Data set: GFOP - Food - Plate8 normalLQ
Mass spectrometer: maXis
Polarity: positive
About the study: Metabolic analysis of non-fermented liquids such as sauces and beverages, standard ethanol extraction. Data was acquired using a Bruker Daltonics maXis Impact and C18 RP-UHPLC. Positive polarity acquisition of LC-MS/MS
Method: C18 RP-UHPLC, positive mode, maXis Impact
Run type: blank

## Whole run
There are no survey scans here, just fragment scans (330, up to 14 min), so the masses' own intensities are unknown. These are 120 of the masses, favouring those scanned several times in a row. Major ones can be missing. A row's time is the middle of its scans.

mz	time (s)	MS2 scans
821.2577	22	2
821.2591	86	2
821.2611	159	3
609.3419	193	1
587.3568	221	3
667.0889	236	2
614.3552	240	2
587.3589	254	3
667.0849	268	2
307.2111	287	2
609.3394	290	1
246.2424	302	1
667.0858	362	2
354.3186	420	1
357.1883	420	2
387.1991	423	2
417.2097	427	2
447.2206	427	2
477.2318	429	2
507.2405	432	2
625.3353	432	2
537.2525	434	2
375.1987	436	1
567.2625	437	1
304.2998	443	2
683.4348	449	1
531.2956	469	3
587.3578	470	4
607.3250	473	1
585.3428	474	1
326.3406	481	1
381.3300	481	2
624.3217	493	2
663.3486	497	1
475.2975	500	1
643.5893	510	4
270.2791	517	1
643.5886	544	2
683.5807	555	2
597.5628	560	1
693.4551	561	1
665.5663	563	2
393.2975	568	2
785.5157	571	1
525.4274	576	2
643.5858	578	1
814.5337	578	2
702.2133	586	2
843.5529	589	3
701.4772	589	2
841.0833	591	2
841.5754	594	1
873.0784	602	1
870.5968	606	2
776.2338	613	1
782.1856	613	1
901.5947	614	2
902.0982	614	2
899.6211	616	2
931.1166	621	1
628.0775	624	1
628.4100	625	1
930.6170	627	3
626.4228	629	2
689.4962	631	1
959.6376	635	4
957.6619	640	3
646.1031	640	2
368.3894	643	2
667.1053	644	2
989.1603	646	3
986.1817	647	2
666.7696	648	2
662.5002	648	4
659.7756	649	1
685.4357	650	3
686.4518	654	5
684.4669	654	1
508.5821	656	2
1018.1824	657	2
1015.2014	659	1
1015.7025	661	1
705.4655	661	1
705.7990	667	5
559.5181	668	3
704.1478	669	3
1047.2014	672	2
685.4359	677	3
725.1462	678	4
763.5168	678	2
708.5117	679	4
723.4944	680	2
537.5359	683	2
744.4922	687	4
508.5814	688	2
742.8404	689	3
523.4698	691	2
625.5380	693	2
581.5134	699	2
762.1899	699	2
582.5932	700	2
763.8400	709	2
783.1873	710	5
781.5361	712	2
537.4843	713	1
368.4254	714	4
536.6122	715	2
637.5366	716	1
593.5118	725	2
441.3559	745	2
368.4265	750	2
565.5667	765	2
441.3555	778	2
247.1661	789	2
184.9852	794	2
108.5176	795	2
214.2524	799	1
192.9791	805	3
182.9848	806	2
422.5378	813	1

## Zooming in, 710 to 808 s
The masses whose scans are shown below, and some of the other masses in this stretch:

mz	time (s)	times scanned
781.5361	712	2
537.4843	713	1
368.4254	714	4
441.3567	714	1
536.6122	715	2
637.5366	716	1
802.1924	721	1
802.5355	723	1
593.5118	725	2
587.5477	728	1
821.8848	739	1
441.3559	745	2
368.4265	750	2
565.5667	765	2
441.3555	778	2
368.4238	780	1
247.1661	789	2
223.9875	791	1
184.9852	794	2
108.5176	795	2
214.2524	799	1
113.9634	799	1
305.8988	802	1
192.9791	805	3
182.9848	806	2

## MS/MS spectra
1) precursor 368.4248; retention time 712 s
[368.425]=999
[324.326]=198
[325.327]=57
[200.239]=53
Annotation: Best ion formula, uncertain: C25H54N+.

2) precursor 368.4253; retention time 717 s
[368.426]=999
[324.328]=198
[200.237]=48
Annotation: Best ion formula, uncertain: C25H54N+.

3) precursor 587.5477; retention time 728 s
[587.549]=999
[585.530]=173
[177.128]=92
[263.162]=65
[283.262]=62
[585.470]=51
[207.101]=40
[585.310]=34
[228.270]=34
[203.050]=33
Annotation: Best ion formula, uncertain: C36H72N2NaO2+. Another ion of the same compound would help confirm this.

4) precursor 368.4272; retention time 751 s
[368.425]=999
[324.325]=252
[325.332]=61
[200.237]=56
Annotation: Best ion formula, uncertain: C25H54N+.

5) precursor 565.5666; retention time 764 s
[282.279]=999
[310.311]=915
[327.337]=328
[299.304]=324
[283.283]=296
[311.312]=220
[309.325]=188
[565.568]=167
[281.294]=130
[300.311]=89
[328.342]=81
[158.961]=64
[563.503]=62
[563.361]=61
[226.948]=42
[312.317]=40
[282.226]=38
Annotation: Best ion formula, uncertain: C36H73N2O2+. The call may need more than this one scan.
Assigned peaks:
- 565.568 = precursor
- 327.337 = C20H43N2O+
- 310.311 = C20H40NO+
- 309.325 = C20H41N2+
- 282.279 = C18H36NO+
- 281.294 = C18H37N2+
Chance of each structure for C36H72N2O2 [M+H]+:
- 11% N-[2-(hexadecanoylamino)ethyl]octadecanamide, CCCCCCCCCCCCCCCCCC(=O)NCCNC(=O)CCCCCCCCCCCCCCC
- 5% CCCCCCCCCCCCCCCC(=O)NCCN(CC)C(=O)CCCCCCCCCCCCCCC (in silico)
- 84% not listed

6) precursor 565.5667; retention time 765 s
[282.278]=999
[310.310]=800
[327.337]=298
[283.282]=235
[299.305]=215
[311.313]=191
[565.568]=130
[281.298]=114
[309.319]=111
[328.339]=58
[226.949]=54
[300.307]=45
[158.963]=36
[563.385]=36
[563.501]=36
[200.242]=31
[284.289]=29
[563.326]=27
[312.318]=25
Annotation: Best ion formula, uncertain: C36H73N2O2+. The call may need more than this one scan.
Assigned peaks:
- 565.568 = precursor
- 327.337 = C20H43N2O+
- 310.310 = C20H40NO+
- 299.305 = C18H39N2O+
- 282.278 = C18H36NO+
Chance of each structure for C36H72N2O2 [M+H]+:
- 33% N-[2-(hexadecanoylamino)ethyl]octadecanamide, CCCCCCCCCCCCCCCCCC(=O)NCCNC(=O)CCCCCCCCCCCCCCC
- 67% not listed

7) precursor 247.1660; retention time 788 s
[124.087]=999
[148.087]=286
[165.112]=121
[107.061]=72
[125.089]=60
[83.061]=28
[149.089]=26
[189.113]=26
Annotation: Best ion formula, uncertain: C12H19N6+.
Assigned peaks:
- 148.087 = C8H10N3+ (loss of C4H9N3)
- 124.087 = C6H10N3+
- 107.061 = C6H7N2+

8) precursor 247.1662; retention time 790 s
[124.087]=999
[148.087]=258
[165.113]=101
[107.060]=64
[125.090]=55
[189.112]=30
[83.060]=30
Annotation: Best ion formula, uncertain: C12H19N6+.
Assigned peaks:
- 165.113 = C8H13N4+ (loss of C4H6N2)
- 148.087 = C8H10N3+ (loss of C4H9N3)
- 124.087 = C6H10N3+
- 107.060 = C6H7N2+

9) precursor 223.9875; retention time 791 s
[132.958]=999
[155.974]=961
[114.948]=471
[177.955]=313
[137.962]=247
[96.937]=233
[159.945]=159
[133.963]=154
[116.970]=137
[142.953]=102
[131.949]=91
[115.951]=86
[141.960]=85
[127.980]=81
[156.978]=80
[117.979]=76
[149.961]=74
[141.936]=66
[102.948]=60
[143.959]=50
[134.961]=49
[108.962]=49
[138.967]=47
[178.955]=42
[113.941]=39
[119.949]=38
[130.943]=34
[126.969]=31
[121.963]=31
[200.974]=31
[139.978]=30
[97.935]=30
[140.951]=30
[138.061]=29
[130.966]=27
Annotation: Likely inorganic or metal-containing ion.

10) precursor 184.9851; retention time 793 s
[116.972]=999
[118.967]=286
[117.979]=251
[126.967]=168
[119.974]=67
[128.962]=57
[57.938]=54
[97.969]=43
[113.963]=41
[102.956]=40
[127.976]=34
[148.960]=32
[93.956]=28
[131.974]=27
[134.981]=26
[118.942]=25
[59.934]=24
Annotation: Likely inorganic or metal-containing ion.

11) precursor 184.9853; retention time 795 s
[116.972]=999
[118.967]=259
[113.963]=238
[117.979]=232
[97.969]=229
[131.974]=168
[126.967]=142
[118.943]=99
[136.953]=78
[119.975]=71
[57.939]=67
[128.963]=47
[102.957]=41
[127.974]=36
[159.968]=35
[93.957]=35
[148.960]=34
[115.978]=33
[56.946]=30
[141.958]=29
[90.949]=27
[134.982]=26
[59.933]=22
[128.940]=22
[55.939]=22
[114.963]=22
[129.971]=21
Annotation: Likely inorganic or metal-containing ion.

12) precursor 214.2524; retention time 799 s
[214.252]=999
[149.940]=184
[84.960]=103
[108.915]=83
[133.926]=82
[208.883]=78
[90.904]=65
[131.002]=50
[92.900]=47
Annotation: Best ion formula, uncertain: C14H32N+.

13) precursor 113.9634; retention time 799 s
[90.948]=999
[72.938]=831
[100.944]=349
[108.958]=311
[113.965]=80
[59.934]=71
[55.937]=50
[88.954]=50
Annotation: Likely inorganic or metal-containing ion.

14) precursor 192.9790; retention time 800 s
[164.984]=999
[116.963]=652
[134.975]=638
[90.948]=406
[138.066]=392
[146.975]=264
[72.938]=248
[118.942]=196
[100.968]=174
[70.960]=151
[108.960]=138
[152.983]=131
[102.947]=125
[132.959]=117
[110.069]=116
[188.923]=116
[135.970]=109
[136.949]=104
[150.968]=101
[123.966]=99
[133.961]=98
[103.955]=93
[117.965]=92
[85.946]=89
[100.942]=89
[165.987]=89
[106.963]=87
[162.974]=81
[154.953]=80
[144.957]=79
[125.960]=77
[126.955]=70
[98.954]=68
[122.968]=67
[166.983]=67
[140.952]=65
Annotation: Likely inorganic or metal-containing ion.

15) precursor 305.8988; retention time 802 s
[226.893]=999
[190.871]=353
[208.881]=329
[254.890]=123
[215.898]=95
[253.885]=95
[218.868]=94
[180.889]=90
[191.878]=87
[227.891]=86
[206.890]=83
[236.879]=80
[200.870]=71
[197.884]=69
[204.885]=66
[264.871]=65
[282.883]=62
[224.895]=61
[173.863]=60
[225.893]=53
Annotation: Likely inorganic or metal-containing ion. A better scan would help confirm this.

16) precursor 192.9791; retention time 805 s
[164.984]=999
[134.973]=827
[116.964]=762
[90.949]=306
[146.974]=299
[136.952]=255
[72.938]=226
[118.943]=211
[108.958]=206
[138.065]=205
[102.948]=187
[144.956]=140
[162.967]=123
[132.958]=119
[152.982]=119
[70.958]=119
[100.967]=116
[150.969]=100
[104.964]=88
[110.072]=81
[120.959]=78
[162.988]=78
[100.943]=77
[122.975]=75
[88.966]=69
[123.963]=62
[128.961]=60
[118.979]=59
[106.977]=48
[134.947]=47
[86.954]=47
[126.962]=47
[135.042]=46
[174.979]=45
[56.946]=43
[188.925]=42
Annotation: Likely inorganic or metal-containing ion.

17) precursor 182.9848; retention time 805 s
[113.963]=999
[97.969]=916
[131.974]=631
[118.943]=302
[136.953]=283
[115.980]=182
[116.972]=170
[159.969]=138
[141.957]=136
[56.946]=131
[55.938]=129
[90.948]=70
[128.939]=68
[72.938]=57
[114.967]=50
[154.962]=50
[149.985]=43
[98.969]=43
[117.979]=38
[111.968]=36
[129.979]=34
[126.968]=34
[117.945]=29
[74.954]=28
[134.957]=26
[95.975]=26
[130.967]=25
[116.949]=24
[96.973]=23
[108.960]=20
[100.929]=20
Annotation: Likely inorganic or metal-containing ion.

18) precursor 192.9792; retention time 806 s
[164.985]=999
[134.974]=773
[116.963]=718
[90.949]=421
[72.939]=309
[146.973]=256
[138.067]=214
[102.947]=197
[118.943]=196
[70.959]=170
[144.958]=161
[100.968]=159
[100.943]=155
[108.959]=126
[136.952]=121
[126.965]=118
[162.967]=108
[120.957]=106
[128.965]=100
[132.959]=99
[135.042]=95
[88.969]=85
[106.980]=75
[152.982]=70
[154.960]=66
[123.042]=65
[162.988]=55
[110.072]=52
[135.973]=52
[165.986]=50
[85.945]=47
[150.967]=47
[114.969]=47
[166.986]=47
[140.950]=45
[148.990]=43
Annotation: Likely inorganic or metal-containing ion.

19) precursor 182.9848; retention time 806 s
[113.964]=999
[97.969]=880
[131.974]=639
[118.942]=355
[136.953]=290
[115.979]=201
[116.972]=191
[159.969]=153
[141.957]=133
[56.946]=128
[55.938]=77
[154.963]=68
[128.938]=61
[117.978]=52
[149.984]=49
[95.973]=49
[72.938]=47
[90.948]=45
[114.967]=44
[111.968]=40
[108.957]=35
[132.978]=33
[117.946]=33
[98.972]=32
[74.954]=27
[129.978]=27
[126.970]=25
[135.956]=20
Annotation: Likely inorganic or metal-containing ion.

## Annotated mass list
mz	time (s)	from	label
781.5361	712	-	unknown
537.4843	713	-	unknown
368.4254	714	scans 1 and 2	tentatively C25H54N+
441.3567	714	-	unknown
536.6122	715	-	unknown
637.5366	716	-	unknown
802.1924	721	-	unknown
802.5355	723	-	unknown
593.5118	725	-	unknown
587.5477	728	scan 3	tentatively C36H72N2NaO2+
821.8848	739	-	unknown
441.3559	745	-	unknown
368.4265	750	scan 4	tentatively C25H54N+
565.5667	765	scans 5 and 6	tentatively C36H73N2O2+
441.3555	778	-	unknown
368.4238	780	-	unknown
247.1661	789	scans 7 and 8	tentatively C12H19N6+
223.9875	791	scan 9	probably an inorganic or metal-containing ion
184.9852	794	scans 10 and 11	probably an inorganic or metal-containing ion
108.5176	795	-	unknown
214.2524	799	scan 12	tentatively C14H32N+
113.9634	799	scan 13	probably an inorganic or metal-containing ion
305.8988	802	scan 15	probably an inorganic or metal-containing ion
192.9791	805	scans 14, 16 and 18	probably an inorganic or metal-containing ion
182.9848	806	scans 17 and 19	probably an inorganic or metal-containing ion